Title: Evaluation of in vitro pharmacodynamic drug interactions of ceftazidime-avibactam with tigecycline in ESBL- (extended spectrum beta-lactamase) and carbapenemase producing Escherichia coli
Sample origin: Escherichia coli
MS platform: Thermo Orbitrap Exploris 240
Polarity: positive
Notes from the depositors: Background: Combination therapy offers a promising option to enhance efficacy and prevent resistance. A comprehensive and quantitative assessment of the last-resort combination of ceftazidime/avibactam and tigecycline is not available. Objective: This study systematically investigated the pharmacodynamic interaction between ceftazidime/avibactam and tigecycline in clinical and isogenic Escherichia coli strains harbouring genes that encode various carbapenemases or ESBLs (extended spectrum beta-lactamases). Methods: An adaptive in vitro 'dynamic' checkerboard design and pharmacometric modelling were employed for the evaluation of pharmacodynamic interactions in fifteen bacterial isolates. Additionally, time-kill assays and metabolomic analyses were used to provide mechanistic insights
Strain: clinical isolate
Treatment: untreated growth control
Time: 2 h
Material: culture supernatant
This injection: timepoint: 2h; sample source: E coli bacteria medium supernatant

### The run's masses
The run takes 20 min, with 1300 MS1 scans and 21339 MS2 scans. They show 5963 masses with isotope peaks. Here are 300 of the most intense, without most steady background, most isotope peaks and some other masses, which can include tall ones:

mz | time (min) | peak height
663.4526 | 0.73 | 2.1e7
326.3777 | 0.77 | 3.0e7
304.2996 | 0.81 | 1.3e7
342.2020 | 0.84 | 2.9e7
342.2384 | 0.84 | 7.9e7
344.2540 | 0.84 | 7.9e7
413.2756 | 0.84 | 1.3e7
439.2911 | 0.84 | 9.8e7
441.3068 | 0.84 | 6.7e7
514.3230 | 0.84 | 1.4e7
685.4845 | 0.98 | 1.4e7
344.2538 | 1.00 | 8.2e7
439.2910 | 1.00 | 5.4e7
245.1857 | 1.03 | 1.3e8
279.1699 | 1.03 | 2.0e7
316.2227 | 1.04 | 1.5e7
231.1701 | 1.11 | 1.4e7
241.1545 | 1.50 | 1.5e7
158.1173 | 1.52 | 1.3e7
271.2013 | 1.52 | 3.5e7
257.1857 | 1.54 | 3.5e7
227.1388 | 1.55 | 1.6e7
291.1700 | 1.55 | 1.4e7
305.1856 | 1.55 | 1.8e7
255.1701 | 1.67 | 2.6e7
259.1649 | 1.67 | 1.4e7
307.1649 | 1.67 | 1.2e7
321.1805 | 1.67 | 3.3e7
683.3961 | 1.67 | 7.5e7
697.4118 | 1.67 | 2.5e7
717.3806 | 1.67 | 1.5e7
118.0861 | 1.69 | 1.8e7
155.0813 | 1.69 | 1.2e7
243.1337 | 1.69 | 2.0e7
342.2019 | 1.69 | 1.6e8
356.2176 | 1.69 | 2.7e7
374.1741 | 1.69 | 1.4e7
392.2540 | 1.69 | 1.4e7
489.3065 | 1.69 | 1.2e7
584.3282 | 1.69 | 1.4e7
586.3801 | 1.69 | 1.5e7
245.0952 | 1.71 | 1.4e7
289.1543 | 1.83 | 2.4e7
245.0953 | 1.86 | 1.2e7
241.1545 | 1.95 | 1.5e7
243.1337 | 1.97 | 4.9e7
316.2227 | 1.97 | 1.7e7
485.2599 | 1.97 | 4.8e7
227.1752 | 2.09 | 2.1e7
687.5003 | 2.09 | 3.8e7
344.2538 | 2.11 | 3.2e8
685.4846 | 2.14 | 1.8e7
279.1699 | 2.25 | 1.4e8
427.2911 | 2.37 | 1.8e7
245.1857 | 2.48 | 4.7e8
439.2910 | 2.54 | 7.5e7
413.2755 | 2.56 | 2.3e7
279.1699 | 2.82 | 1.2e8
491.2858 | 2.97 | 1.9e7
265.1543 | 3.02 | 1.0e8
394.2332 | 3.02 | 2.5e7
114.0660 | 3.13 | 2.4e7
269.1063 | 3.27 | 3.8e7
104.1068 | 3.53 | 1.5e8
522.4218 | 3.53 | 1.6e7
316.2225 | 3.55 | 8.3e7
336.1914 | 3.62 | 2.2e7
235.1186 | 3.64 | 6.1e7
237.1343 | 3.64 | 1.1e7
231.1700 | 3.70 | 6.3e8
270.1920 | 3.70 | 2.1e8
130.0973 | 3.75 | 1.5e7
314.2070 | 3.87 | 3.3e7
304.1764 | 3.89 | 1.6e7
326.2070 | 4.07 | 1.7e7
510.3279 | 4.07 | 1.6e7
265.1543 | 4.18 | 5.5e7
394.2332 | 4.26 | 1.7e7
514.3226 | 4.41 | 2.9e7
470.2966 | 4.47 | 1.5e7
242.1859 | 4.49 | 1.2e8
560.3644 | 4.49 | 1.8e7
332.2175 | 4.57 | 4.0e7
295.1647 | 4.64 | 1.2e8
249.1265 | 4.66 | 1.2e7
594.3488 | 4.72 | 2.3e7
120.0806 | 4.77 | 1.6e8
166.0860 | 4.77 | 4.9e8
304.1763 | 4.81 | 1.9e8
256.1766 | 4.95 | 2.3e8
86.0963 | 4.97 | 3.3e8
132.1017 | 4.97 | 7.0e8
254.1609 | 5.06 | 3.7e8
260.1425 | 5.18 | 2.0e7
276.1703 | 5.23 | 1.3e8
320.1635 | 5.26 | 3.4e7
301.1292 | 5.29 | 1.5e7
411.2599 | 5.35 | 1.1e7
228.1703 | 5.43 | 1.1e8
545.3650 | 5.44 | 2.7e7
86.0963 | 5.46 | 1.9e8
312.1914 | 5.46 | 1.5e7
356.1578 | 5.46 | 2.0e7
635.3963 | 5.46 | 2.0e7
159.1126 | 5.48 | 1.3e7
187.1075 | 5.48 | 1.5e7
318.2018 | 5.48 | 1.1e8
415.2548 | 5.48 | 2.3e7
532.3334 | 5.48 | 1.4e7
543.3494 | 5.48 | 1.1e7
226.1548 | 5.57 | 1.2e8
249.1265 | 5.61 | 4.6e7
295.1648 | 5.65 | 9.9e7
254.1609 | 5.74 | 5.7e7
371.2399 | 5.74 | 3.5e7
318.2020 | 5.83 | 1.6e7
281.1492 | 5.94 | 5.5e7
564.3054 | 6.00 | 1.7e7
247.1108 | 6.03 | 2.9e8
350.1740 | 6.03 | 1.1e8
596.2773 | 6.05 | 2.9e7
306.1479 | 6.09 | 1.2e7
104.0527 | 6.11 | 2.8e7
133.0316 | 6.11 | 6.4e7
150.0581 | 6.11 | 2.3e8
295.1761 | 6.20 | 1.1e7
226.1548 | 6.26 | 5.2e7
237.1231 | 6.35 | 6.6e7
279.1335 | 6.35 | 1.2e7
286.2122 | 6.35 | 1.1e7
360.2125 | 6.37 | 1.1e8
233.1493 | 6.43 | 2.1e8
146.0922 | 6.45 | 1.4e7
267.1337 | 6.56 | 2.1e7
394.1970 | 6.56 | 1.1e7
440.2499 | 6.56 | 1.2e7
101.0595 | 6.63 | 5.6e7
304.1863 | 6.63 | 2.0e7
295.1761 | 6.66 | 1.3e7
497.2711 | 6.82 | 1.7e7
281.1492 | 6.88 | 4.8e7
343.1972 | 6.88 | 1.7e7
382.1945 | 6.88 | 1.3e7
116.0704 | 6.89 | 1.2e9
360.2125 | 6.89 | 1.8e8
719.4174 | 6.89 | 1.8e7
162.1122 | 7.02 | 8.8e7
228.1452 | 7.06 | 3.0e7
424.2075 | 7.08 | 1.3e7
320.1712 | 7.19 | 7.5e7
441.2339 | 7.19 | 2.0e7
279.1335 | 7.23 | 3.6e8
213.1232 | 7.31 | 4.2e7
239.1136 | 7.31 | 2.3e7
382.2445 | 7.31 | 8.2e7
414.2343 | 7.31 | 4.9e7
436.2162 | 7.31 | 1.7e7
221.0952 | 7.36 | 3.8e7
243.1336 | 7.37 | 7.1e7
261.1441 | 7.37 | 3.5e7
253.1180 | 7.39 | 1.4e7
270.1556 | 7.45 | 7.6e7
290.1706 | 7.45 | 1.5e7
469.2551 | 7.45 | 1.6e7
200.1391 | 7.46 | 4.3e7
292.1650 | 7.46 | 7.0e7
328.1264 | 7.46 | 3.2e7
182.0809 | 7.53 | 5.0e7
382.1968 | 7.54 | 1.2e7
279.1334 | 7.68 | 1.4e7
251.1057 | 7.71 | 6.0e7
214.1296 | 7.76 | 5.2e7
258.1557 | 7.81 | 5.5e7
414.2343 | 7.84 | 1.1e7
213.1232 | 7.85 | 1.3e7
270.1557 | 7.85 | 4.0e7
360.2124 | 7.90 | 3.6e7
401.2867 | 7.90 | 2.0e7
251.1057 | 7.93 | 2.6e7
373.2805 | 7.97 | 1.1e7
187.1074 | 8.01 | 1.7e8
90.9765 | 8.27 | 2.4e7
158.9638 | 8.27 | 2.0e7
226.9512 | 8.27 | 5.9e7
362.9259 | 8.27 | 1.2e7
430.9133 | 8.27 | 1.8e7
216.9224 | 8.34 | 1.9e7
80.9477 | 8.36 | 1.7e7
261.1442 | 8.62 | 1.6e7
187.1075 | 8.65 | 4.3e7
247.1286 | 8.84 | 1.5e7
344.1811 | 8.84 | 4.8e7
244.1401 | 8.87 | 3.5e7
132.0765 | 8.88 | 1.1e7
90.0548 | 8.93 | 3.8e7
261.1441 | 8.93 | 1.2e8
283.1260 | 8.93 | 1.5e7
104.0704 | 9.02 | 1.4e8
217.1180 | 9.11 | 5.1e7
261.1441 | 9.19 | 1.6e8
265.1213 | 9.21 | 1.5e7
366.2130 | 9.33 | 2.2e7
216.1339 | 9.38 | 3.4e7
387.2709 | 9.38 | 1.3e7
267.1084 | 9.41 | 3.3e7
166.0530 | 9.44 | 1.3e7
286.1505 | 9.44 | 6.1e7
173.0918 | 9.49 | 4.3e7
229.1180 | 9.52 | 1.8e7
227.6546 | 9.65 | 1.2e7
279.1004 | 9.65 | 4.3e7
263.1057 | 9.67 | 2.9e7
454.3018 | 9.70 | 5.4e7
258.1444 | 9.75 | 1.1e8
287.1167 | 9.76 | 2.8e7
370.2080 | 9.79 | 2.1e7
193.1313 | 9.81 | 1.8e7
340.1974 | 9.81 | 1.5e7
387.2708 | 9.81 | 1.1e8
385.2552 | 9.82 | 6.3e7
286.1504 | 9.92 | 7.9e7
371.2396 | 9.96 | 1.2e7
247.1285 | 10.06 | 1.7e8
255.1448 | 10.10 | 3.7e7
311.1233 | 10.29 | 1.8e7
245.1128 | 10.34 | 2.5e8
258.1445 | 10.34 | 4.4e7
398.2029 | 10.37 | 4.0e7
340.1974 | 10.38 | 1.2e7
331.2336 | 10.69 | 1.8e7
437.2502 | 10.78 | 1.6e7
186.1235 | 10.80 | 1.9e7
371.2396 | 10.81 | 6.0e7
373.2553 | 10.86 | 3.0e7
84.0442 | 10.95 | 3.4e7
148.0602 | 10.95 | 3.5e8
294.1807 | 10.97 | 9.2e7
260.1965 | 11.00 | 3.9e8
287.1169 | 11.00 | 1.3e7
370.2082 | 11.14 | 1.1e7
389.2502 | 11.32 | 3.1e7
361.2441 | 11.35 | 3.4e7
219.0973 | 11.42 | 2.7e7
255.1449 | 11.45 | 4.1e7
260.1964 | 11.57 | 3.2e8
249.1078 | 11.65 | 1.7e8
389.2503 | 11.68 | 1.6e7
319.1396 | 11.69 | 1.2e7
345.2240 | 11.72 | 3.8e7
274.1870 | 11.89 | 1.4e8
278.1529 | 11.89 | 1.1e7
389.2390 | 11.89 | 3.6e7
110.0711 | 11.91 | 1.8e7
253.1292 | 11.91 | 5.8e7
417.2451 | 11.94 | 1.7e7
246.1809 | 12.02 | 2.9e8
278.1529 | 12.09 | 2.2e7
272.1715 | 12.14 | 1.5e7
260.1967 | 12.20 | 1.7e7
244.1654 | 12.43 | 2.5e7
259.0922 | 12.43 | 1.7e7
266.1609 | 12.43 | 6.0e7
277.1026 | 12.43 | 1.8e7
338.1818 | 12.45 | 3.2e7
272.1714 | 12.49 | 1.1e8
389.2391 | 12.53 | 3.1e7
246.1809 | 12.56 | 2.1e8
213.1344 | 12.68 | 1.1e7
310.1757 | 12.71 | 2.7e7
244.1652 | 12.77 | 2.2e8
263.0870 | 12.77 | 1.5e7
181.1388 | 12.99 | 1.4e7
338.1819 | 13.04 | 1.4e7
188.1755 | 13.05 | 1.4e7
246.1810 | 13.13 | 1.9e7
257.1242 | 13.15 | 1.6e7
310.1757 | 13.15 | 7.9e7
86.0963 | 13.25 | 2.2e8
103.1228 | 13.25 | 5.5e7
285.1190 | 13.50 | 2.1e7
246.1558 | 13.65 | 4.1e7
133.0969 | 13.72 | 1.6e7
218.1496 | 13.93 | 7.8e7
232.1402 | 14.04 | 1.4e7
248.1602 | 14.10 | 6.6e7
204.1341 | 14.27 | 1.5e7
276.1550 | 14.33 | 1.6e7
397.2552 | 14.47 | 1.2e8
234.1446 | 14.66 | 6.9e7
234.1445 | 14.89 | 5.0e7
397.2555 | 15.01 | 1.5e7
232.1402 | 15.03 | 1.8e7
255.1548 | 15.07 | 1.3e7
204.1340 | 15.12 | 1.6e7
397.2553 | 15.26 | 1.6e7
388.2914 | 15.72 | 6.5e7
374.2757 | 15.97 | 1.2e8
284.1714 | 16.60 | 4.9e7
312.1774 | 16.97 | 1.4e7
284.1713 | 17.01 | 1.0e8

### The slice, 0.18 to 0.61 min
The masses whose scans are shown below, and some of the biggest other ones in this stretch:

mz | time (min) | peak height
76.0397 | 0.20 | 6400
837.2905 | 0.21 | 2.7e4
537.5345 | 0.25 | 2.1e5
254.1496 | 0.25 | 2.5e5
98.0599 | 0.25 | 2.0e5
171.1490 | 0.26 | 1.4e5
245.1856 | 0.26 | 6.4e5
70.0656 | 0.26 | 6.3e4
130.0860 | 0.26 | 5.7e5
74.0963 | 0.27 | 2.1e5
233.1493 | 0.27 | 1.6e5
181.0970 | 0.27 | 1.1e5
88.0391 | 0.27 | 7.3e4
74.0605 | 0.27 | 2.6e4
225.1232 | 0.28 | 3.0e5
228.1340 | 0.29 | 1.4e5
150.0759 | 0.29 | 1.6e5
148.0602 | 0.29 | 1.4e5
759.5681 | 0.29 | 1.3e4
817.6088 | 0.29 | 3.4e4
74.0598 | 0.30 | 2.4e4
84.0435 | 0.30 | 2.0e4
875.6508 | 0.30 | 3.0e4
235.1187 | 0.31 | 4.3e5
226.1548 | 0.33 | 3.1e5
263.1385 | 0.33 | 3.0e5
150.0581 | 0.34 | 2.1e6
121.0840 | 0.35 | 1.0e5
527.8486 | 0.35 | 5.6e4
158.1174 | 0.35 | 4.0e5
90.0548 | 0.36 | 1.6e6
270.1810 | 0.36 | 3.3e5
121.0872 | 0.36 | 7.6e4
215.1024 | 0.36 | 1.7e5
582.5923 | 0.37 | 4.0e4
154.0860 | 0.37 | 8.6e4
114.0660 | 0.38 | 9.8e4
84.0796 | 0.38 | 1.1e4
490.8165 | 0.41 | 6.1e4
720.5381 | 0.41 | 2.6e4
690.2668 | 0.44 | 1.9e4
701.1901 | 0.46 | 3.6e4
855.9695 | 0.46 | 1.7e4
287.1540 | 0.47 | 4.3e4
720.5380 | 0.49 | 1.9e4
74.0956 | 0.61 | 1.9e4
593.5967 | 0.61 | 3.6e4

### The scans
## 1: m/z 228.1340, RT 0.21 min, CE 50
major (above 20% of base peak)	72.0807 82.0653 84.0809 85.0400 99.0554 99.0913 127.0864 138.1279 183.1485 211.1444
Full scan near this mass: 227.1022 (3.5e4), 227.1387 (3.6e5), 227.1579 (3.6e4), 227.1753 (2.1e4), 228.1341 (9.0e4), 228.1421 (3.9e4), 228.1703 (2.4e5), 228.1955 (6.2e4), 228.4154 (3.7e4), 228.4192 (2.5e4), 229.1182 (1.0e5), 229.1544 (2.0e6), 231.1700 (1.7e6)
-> Ion formula C10H18N3O3+; adduct and structure open. Another ion of the same compound would help confirm this. Confidence 0.97. The spectrum may be mixed.
Annotated peaks:
- 72.0807 = C4H10N+
- 82.0653 = C5H8N+
- 84.0809 = C5H10N+
- 85.0400 = C3H5N2O+
- 99.0554 = C4H7N2O+
- 99.0913 = C5H11N2+
- 127.0864 = C6H11N2O+
- 138.1279 = C9H16N+ (CH2N2O3 lost)

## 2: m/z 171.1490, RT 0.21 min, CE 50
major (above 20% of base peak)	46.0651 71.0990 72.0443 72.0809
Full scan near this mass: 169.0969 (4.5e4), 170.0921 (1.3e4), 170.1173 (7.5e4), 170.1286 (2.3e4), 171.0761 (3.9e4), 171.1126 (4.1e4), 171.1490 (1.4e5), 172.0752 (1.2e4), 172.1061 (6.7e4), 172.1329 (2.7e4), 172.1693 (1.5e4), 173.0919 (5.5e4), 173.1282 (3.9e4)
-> Likely formula C9H18N2O ([M+H]+, ion C9H19N2O+). Confidence 0.83.
Annotated peaks:
- 46.0651 = C2H8N+
- 72.0443 = C3H6NO+ (C6H13N lost)
- 72.0809 = C4H10N+ (C5H9NO lost)
Chance of each structure for C9H18N2O [M+H]+:
- CC(C)C(N)C(=O)N1CCCC1: 0.25
- something else: 0.75

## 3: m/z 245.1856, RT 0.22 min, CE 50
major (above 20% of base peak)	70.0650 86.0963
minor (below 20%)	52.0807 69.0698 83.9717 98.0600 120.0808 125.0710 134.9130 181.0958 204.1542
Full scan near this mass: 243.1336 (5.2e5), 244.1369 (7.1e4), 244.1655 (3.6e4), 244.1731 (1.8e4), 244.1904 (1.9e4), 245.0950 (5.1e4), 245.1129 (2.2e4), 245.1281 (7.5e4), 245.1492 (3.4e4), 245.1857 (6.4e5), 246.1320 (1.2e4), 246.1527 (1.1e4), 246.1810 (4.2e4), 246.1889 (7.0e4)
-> [M+H]+ of C12H24N2O3; a weak lead is H-Leu-Ile-OH, CCC(C)C(NC(=O)C(N)CC(C)C)C(=O)O or something close to it. Confidence 0.56. Class: Carboxylic acids and derivatives.
Annotated peaks:
- 69.0698 = C5H9+
- 70.0650 = C4H8N+
- 86.0963 = C5H12N+
- 98.0600 = C5H8NO+
- 120.0808 = C8H10N+
- 125.0710 = C6H9N2O+

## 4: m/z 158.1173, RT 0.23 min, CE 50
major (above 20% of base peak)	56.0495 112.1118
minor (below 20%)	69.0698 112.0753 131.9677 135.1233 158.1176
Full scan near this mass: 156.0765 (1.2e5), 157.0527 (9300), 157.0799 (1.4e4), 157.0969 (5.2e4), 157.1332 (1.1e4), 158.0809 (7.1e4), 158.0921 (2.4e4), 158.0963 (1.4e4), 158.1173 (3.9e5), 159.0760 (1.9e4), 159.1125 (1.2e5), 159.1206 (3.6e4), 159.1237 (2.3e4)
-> Likely formula C8H15NO2 ([M+H]+, ion C8H16NO2+). Confidence 0.82. Class: Carboxylic acids and derivatives.
Annotated peaks:
- 56.0495 = C3H6N+
- 69.0698 = C5H9+ (C3H7NO2 lost)
- 112.0753 = C6H10NO+ (C2H6O lost)
- 112.1118 = C7H14N+ (CH2O2 lost)
- 158.1176 = C8H16NO2+ precursor
Chance of each structure for C8H15NO2 [M+H]+:
- 2-(ethenylamino)-4-methylpentanoic acid, C=CNC(CC(C)C)C(=O)O: 0.15
- 2-methyl-4-(2-methylpropyl)-1,3-oxazolidin-5-one, CC(C)CC1NC(C)OC1=O: 0.09
- 2-(pentylideneamino)propanoic acid, CCCCC=NC(C)C(=O)O: 0.06
- C=CNC(C(=O)O)C(C)CC (in silico): 0.05
- something else: 0.65

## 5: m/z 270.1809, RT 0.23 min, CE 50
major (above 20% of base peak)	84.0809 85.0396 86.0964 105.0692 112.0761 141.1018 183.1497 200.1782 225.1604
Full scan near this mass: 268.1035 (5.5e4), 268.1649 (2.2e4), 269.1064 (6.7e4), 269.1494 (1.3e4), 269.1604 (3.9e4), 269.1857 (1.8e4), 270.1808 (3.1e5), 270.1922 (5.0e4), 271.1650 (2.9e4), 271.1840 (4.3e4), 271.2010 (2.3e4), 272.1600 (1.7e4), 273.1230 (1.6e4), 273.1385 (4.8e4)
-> Ion formula C13H24N3O3+; adduct and structure open. Confidence 0.94. Class: Carboxylic acids and derivatives.
Annotated peaks:
- 84.0809 = C5H10N+
- 85.0396 = C3H5N2O+
- 86.0964 = C5H12N+
- 105.0692 = C8H9+
- 112.0761 = C6H10NO+
- 141.1018 = C7H13N2O+
- 183.1497 = C10H19N2O+ (C3H5NO2 lost)
- 225.1604 = C12H21N2O2+ (CH3NO lost)

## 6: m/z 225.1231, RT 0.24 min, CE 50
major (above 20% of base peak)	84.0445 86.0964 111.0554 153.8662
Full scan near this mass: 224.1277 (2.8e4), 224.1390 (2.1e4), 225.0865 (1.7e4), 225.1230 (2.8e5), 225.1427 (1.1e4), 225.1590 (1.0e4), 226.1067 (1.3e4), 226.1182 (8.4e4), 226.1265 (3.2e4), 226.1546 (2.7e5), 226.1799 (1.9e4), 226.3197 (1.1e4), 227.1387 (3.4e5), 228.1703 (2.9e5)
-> Ion formula C11H17N2O3+; adduct and structure open. Confidence 0.99.
Annotated peaks:
- 84.0445 = C4H6NO+
- 86.0964 = C5H12N+
- 111.0554 = C5H7N2O+

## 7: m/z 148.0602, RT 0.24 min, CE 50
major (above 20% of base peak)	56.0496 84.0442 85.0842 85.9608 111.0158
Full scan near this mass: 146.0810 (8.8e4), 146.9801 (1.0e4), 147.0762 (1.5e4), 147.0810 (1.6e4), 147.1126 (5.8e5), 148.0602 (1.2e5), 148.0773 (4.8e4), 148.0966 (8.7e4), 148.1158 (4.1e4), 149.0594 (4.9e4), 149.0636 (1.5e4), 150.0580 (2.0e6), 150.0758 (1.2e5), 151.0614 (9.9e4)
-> [M+H]+ of C5H9NO4; a weak lead is glutamic acid, NC(CCC(=O)O)C(=O)O or something close to it. Some main peaks are unassigned, so the spectrum may be mixed. The spectrum may be mixed.

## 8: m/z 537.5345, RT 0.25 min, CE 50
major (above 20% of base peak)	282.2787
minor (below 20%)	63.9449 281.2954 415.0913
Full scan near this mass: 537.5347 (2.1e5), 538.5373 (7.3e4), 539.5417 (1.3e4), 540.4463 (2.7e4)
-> Ion formula C34H69N2O2+; adduct and structure open. Confidence 0.98.
Annotated peaks:
- 281.2954 = C18H37N2+
- 282.2787 = C18H36NO+
Chance of each structure for C34H68N2O2 [M+H]+:
- N-[2-(hexadecanoylamino)ethyl]hexadecanamide, CCCCCCCCCCCCCCCC(=O)NCCNC(=O)CCCCCCCCCCCCCCC: 0.37
- 2-hexyl-N-[2-(2-hexyldecanoylamino)ethyl]decanamide, CCCCCCCCC(CCCCCC)C(=O)NCCNC(=O)C(CCCCCC)CCCCCCCC: 0.05
- something else: 0.58

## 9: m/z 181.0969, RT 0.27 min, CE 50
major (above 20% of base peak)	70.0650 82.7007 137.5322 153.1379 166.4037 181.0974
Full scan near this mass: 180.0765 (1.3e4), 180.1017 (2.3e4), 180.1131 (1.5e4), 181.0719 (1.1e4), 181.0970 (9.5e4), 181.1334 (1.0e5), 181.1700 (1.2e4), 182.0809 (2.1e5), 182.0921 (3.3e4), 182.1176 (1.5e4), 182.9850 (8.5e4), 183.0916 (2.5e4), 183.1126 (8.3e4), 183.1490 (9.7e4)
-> Best ion formula, uncertain: C9H13N2O2+. Some main peaks are unassigned, so the spectrum may be mixed. The spectrum may be mixed.

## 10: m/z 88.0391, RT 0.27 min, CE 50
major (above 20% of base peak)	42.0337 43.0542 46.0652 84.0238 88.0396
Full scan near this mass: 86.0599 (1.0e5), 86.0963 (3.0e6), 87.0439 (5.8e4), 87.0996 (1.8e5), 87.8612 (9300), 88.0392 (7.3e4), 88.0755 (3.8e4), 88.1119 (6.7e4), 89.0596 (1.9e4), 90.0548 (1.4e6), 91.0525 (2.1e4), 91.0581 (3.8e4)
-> Likely formula C3H5NO2 ([M+H]+, ion C3H6NO2+). The spectrum may be mixed.

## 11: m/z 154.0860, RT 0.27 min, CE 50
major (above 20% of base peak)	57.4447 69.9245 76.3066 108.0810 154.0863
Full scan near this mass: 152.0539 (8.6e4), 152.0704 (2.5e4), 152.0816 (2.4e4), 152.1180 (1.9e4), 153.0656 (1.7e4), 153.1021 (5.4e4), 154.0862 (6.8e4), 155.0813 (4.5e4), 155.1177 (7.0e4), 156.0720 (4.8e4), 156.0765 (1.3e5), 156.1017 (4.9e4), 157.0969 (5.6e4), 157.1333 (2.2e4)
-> Likely formula C8H11NO2 ([M+H]+, ion C8H12NO2+).

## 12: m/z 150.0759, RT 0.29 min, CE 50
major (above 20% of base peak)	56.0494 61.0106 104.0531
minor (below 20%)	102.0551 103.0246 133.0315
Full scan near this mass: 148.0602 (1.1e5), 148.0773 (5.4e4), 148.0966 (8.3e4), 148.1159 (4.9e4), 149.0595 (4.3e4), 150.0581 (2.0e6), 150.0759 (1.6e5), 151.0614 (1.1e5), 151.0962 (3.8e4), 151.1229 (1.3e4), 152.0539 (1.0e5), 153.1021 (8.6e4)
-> Likely formula C5H11NO4 ([M+H]+, ion C5H12NO4+). Some main peaks are unassigned, so the spectrum may be mixed. The spectrum may be mixed.

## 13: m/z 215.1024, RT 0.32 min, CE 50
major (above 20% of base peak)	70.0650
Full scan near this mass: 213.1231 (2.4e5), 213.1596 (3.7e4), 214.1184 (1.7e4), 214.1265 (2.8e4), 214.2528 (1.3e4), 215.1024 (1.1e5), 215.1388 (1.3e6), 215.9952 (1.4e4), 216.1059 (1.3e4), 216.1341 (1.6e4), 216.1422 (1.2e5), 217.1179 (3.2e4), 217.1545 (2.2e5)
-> Likely formula C9H14N2O4 ([M+H]+, ion C9H15N2O4+). Confidence 0.88. Class: Carboxylic acids and derivatives. The spectrum may be mixed.
Annotated peaks:
- 70.0650 = C4H8N+

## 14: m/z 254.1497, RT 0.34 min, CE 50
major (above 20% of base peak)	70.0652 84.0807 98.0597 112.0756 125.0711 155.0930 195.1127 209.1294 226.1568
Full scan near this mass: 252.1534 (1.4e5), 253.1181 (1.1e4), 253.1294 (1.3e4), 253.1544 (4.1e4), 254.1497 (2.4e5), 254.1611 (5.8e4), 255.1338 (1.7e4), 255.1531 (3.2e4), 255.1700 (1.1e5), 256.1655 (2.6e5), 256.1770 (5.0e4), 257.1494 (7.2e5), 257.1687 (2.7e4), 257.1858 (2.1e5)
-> Ion formula C12H20N3O3+; adduct and structure open. Confidence 0.92. Class: Carboxylic acids and derivatives.
Annotated peaks:
- 70.0652 = C4H8N+
- 84.0807 = C5H10N+
- 98.0597 = C5H8NO+
- 112.0756 = C6H10NO+
- 125.0711 = C6H9N2O+
- 195.1127 = C10H15N2O2+ (C2H5NO lost)

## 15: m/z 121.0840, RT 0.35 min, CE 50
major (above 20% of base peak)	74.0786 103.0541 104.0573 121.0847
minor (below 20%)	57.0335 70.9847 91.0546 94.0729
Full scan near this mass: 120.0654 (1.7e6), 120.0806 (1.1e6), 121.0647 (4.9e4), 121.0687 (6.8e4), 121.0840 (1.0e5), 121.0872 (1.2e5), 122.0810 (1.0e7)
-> Ion formula C8H10N+; adduct and structure open. What was isolated is the M+1 isotope of that ion. The spectrum may be mixed.

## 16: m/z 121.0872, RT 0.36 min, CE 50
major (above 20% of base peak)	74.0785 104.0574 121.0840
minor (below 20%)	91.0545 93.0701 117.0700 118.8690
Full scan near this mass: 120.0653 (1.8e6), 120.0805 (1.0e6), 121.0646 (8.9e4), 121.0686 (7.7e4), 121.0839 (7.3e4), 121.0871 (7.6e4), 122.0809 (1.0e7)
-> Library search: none. Formula: undetermined. Fragments with one fitting formula: 93.0701 C7H9+, 91.0545 C7H7+. Commonly read as 91.0545 (benzyl or tropylium), though other structures fit. The spectrum may be mixed.

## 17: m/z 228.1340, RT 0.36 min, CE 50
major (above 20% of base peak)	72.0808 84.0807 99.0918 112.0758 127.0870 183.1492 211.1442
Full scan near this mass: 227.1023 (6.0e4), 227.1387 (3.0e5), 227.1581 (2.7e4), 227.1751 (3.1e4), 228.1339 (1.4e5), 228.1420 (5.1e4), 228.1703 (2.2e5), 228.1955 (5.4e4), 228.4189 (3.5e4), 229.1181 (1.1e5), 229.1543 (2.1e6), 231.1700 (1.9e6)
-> Ion formula C10H18N3O3+; adduct and structure open. Another ion of the same compound would help confirm this. Confidence 0.97. The spectrum may be mixed.
Annotated peaks:
- 72.0808 = C4H10N+
- 84.0807 = C5H10N+
- 99.0918 = C5H11N2+
- 112.0758 = C6H10NO+
- 127.0870 = C6H11N2O+

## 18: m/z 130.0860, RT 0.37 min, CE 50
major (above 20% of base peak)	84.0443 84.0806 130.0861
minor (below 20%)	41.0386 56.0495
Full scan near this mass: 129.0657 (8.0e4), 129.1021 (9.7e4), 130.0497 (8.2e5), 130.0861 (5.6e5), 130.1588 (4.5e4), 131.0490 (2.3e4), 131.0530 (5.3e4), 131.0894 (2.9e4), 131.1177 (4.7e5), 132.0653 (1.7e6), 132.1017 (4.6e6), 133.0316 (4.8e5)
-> Tentatively Pipecolic acid, O=C(O)C1CCCCN1 (C6H11NO2, [M+H]+). Confidence 0.70. Class: Carboxylic acids and derivatives. The spectrum may be mixed.
Annotated peaks:
- 41.0386 = C3H5+ (C3H7NO2 lost)
- 56.0495 = C3H6N+ (C3H6O2 lost)
- 84.0443 = C4H6NO+ (C2H6O lost)
- 84.0806 = C5H10N+ (CH2O2 lost)
- 130.0861 = C6H12NO2+ precursor
Chance of each structure for C6H11NO2 [M+H]+:
- Pipecolic acid, O=C(O)C1CCCCN1: 0.70
- something else: 0.30

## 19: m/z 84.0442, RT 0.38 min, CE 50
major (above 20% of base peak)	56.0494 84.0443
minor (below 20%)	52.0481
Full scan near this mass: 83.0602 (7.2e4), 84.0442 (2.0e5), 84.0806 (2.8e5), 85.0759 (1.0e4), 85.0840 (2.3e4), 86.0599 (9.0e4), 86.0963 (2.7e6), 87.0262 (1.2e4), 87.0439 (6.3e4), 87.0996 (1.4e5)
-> Ion formula C4H6NO+; adduct and structure open. A better scan would help confirm this. Confidence 0.97. The spectrum may be mixed.
Annotated peaks:
- 56.0494 = C3H6N+ (CO lost)
- 84.0443 = C4H6NO+ precursor

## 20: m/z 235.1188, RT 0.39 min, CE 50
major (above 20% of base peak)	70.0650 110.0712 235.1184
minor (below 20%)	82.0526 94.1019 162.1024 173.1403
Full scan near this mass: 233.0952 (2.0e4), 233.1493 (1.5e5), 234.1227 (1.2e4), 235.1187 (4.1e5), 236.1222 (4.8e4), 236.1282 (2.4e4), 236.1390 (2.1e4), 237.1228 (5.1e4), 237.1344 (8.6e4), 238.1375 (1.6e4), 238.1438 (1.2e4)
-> [M+H]+ of C11H14N4O2, probably Cyclo(his-pro), O=C1C(Cc2cnc[nH]2)N=C(O)C2CCCN12. Confidence 0.85. Class: Carboxylic acids and derivatives.
Annotated peaks:
- 70.0650 = C4H8N+ pyrrolinium (proline/pyrrolidine immonium)
- 110.0712 = C5H8N3+ histidine immonium
- 162.1024 = C9H12N3+ (C2H3NO2 lost)
- 235.1184 = C11H15N4O2+ precursor
Chance of each structure for C11H14N4O2 [M+H]+:
- Cyclo(his-pro), O=C1C(Cc2cnc[nH]2)N=C(O)C2CCCN12: 0.85
- something else: 0.15

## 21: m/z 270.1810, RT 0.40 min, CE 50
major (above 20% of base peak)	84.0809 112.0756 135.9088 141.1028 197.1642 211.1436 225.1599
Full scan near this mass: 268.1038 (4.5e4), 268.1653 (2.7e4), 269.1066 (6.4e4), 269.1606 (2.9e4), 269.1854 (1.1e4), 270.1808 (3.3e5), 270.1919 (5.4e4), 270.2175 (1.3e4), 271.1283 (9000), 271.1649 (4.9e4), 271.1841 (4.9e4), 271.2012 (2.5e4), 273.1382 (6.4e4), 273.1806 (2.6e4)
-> Ion formula C13H24N3O3+; adduct and structure open. Confidence 0.94. Class: Carboxylic acids and derivatives.
Annotated peaks:
- 84.0809 = C5H10N+
- 112.0756 = C6H10NO+
- 141.1028 = C7H13N2O+
- 197.1642 = C11H21N2O+ (C2H3NO2 lost)
- 211.1436 = C11H19N2O2+ (C2H5NO lost)
- 225.1599 = C12H21N2O2+ (CH3NO lost)

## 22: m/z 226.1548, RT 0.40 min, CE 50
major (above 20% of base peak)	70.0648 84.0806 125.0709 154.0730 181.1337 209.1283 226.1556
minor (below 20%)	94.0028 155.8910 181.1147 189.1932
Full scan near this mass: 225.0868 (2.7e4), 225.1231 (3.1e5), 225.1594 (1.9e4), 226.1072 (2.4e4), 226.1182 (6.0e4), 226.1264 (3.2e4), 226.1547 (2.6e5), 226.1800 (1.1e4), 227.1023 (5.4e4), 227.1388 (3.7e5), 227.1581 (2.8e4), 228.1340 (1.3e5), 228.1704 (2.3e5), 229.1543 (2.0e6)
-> Ion formula C11H20N3O2+; adduct and structure open. Confidence 0.99. Class: Carboxylic acids and derivatives.
Annotated peaks:
- 70.0648 = C4H8N+
- 84.0806 = C5H10N+
- 94.0028 = C3N3O+
- 125.0709 = C6H9N2O+
- 154.0730 = C7H10N2O2+•
- 181.1337 = C10H17N2O+ (CH3NO lost)
- 209.1283 = C11H17N2O2+ (NH3 lost)
- 226.1556 = C11H20N3O2+ precursor

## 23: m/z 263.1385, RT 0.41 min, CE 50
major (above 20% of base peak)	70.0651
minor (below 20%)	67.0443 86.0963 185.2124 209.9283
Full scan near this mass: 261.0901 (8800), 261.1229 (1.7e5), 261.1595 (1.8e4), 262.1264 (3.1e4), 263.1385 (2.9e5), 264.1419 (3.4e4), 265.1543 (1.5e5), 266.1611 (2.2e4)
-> Likely formula C14H18N2O3 ([M+H]+, ion C14H19N2O3+). A better scan would help confirm this. Confidence 0.80.
Annotated peaks:
- 70.0651 = C4H8N+
- 86.0963 = C5H12N+

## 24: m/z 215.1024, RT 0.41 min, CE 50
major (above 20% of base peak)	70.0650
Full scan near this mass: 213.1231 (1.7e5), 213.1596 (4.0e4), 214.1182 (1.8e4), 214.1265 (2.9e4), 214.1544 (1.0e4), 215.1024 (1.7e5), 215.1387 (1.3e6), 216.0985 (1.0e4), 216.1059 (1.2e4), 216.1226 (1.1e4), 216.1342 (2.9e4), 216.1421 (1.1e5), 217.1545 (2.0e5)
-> Likely formula C9H14N2O4 ([M+H]+, ion C9H15N2O4+). Confidence 0.88. Class: Carboxylic acids and derivatives. The spectrum may be mixed.
Annotated peaks:
- 70.0650 = C4H8N+

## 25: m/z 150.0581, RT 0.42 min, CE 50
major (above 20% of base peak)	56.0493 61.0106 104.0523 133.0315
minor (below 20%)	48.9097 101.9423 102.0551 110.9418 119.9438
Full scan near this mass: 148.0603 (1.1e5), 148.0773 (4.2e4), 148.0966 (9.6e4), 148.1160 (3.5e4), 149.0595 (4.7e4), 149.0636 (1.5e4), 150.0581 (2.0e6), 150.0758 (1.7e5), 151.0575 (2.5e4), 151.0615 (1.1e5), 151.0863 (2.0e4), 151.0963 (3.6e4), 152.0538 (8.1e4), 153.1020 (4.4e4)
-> [M+H]+ of Methionine (C5H11NO2S); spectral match. CSCCC(N)C(=O)O. Compound class: Carboxylic acids and derivatives.
Annotated peaks:
- 56.0493 = C3H6N+ (C2H6O2S lost)
- 61.0106 = C2H5S+ (C3H7NO2 lost)
- 102.0551 = C4H8NO2+ (CH4S lost)
- 104.0523 = C4H10NS+ (CH2O2 lost)
- 133.0315 = C5H9O2S+ (NH3 lost)

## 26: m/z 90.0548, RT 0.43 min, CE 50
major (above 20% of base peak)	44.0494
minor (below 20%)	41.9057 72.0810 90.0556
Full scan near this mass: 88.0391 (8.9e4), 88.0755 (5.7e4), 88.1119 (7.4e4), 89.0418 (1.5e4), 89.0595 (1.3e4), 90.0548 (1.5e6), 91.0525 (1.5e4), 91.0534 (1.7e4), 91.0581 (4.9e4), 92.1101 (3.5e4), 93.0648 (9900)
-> Ion formula C3H8NO2+; adduct and structure open. Confidence 1.00.
Annotated peaks:
- 44.0494 = C2H6N+ (CH2O2 lost)
- 90.0556 = C3H8NO2+ precursor
Chance of each structure for C3H7NO2 [M+H]+:
- Alanine, CC(N)C(=O)O: 0.34
- something else: 0.66

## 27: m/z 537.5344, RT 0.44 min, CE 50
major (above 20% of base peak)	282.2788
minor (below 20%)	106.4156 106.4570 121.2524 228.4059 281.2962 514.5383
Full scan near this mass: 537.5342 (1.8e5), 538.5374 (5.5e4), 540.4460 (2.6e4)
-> [M+H]+ of C34H68N2O2; a weak lead is N-[2-(hexadecanoylamino)ethyl]hexadecanamide, CCCCCCCCCCCCCCCC(=O)NCCNC(=O)CCCCCCCCCCCCCCC or something close to it. Confidence 0.53. Class: Fatty Acyls.
Annotated peaks:
- 282.2788 = C18H36NO+

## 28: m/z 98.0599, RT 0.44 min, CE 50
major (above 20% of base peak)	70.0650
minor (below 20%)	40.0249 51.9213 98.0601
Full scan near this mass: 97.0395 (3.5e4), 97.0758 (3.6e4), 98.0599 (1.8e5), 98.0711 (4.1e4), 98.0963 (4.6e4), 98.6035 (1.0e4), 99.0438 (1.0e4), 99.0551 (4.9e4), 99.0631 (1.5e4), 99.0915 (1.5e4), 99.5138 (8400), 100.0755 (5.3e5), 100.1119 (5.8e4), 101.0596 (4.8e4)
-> Ion formula C5H8NO+; adduct and structure open. Possibly formed in the source. Confidence 1.00.
Annotated peaks:
- 70.0650 = C4H8N+ (CO lost)
- 98.0601 = C5H8NO+ precursor

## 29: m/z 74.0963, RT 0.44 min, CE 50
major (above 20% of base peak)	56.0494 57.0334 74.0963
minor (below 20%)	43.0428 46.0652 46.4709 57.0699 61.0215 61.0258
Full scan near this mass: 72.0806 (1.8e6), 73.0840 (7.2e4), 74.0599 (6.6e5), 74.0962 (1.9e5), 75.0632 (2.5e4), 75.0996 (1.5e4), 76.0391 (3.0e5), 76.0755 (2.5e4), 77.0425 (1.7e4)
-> Best ion formula, uncertain: C4H12N+. The spectrum may be mixed.

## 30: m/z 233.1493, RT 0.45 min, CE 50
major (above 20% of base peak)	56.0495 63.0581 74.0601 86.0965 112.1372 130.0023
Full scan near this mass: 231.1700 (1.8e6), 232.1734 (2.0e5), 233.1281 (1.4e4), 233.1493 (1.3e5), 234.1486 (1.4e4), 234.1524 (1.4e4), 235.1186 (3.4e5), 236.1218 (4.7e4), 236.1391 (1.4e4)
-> Likely formula C10H20N2O4 ([M+H]+, ion C10H21N2O4+). Confidence 0.94. Class: Carboxylic acids and derivatives.
Annotated peaks:
- 56.0495 = C3H6N+
- 74.0601 = C3H8NO+
- 86.0965 = C5H12N+
Chance of each structure for C10H20N2O4 [M+H]+:
- Threonylleucine, CC(C)CC(NC(=O)C(N)C(C)O)C(=O)O: 0.11
- Thr-Ile, CCC(C)C(NC(=O)C(N)C(C)O)C(=O)O: 0.05
- something else: 0.84

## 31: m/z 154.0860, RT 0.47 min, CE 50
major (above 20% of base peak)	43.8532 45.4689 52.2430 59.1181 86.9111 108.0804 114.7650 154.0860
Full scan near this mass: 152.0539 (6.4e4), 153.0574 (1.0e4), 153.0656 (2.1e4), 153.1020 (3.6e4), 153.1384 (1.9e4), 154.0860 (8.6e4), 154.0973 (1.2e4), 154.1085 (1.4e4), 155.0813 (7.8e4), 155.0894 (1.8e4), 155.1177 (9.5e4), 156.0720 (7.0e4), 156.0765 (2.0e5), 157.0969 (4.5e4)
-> Ion formula C8H12NO2+; adduct and structure open. Some main peaks are unassigned, so the spectrum may be mixed.

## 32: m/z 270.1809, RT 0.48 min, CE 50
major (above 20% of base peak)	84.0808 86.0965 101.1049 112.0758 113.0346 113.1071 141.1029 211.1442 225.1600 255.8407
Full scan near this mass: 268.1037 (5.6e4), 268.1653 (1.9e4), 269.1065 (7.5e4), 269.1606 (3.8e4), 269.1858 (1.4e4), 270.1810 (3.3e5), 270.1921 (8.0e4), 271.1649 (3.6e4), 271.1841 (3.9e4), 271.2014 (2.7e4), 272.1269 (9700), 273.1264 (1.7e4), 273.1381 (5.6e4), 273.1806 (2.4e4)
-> Ion formula C13H24N3O3+; adduct and structure open. Confidence 0.94. Class: Carboxylic acids and derivatives.
Annotated peaks:
- 84.0808 = C5H10N+
- 86.0965 = C5H12N+
- 112.0758 = C6H10NO+
- 113.0346 = C4H5N2O2+
- 113.1071 = C6H13N2+
- 141.1029 = C7H13N2O+
- 211.1442 = C11H19N2O2+ (C2H5NO lost)
- 225.1600 = C12H21N2O2+ (CH3NO lost)

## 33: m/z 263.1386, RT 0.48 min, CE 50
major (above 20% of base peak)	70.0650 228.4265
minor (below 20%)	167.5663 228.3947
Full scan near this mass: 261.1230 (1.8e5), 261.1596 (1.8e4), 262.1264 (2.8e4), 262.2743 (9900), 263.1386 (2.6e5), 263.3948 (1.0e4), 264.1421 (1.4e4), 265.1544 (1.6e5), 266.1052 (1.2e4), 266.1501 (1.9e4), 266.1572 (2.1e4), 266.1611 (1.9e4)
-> Likely formula C14H18N2O3 ([M+H]+, ion C14H19N2O3+). A better scan would help confirm this. Confidence 0.91.
Annotated peaks:
- 70.0650 = C4H8N+
Chance of each structure for C14H18N2O3 [M+H]+:
- Prolylyphenylalanine, O=C(O)C(Cc1ccccc1)NC(=O)C1CCCN1: 0.29
- something else: 0.71

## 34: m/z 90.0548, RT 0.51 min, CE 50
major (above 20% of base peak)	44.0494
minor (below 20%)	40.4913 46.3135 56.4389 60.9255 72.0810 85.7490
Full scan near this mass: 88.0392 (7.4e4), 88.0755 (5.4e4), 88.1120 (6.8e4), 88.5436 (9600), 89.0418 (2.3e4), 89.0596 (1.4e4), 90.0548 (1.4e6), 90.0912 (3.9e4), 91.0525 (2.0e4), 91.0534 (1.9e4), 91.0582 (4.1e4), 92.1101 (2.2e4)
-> Tentatively Alanine, CC(N)C(=O)O (C3H7NO2, [M+H]+). Confidence 0.53. Class: Carboxylic acids and derivatives. A better scan would help confirm this.
Annotated peaks:
- 44.0494 = C2H6N+ (CH2O2 lost)
Chance of each structure for C3H7NO2 [M+H]+:
- Alanine, CC(N)C(=O)O: 0.53
- Sarcosine, CNCC(=O)O: 0.13
- something else: 0.34

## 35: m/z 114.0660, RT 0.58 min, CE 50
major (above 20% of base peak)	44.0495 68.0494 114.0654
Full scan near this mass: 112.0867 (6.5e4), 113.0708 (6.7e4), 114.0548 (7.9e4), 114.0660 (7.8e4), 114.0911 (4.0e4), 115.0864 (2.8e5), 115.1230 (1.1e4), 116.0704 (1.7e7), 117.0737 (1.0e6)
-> Likely formula C4H7N3O ([M+H]+, ion C4H8N3O+). Confidence 0.88. The spectrum may be mixed.
Annotated peaks:
- 44.0495 = C2H6N+ (C2H2N2O lost)
- 114.0654 = C4H8N3O+ precursor
Chance of each structure for C4H7N3O [M+H]+:
- Creatinine, CN1CC(=O)NC1=N: 0.40
- something else: 0.60

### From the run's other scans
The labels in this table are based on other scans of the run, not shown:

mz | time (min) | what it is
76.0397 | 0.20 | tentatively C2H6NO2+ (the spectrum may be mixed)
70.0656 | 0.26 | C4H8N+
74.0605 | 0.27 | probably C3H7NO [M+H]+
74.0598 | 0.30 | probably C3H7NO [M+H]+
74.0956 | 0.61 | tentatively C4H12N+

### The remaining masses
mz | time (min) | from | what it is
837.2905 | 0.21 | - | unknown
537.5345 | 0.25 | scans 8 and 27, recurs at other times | tentatively N-[2-(hexadecanoylamino)ethyl]hexadecanamide or an isomer, C34H68N2O2 [M+H]+, usually a lab contaminant (perhaps background, or a peak's tail)
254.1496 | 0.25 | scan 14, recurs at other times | C12H20N3O3+ (perhaps background, or a peak's tail)
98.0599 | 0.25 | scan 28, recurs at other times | C5H8NO+ (perhaps background, or a peak's tail)
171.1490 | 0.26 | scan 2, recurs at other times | probably C9H18N2O [M+H]+ (perhaps background, or a peak's tail)
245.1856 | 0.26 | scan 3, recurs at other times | tentatively H-Leu-Ile-OH or an isomer, C12H24N2O3 [M+H]+ (perhaps background, or a peak's tail)
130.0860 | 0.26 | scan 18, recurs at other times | tentatively Pipecolic acid, C6H11NO2 [M+H]+ (the spectrum may be mixed) (perhaps background, or a peak's tail)
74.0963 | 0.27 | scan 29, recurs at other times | tentatively C4H12N+ (the spectrum may be mixed) (perhaps background, or a peak's tail)
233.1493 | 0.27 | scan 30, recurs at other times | probably C10H20N2O4 [M+H]+ (perhaps background, or a peak's tail)
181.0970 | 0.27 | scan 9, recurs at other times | tentatively C9H13N2O2+ (the spectrum may be mixed) (perhaps background, or a peak's tail)
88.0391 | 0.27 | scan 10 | probably C3H5NO2 [M+H]+ (the spectrum may be mixed)
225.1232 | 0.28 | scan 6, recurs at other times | C11H17N2O3+ (perhaps background, or a peak's tail)
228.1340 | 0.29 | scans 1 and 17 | probably C10H18N3O3+ (the spectrum may be mixed)
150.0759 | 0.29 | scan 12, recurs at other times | probably C5H11NO4 [M+H]+ (the spectrum may be mixed) (perhaps background, or a peak's tail)
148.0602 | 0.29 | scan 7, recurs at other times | tentatively glutamic acid or an isomer, C5H9NO4 [M+H]+ (the spectrum may be mixed) (perhaps background, or a peak's tail)
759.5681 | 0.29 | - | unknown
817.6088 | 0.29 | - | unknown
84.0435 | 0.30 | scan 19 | probably C4H6NO+ (the spectrum may be mixed)
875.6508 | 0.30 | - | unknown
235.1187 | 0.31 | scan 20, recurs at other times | likely Cyclo(his-pro), C11H14N4O2 [M+H]+ (perhaps background, or a peak's tail)
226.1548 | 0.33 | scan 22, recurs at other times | C11H20N3O2+ (perhaps background, or a peak's tail)
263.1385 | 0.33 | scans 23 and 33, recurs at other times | probably C14H18N2O3 [M+H]+ (perhaps background, or a peak's tail)
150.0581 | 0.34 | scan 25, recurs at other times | putatively Methionine, C5H11NO2S [M+H]+ (perhaps background, or a peak's tail)
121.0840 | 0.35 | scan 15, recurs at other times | perhaps an isotope peak of C8H10N+ (perhaps background, or a peak's tail)
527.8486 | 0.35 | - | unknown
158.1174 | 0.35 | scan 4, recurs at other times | probably C8H15NO2 [M+H]+ (perhaps background, or a peak's tail)
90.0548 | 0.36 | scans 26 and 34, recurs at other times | tentatively Alanine, C3H7NO2 [M+H]+ (perhaps background, or a peak's tail)
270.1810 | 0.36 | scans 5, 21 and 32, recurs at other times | C13H24N3O3+ (perhaps background, or a peak's tail)
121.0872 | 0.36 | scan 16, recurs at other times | unknown (perhaps background, or a peak's tail)
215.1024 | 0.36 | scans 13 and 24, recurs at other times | probably C9H14N2O4 [M+H]+ (the spectrum may be mixed) (perhaps background, or a peak's tail)
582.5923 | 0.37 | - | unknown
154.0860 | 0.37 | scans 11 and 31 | probably C8H11NO2 [M+H]+
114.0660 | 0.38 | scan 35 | probably C4H7N3O [M+H]+ (the spectrum may be mixed)
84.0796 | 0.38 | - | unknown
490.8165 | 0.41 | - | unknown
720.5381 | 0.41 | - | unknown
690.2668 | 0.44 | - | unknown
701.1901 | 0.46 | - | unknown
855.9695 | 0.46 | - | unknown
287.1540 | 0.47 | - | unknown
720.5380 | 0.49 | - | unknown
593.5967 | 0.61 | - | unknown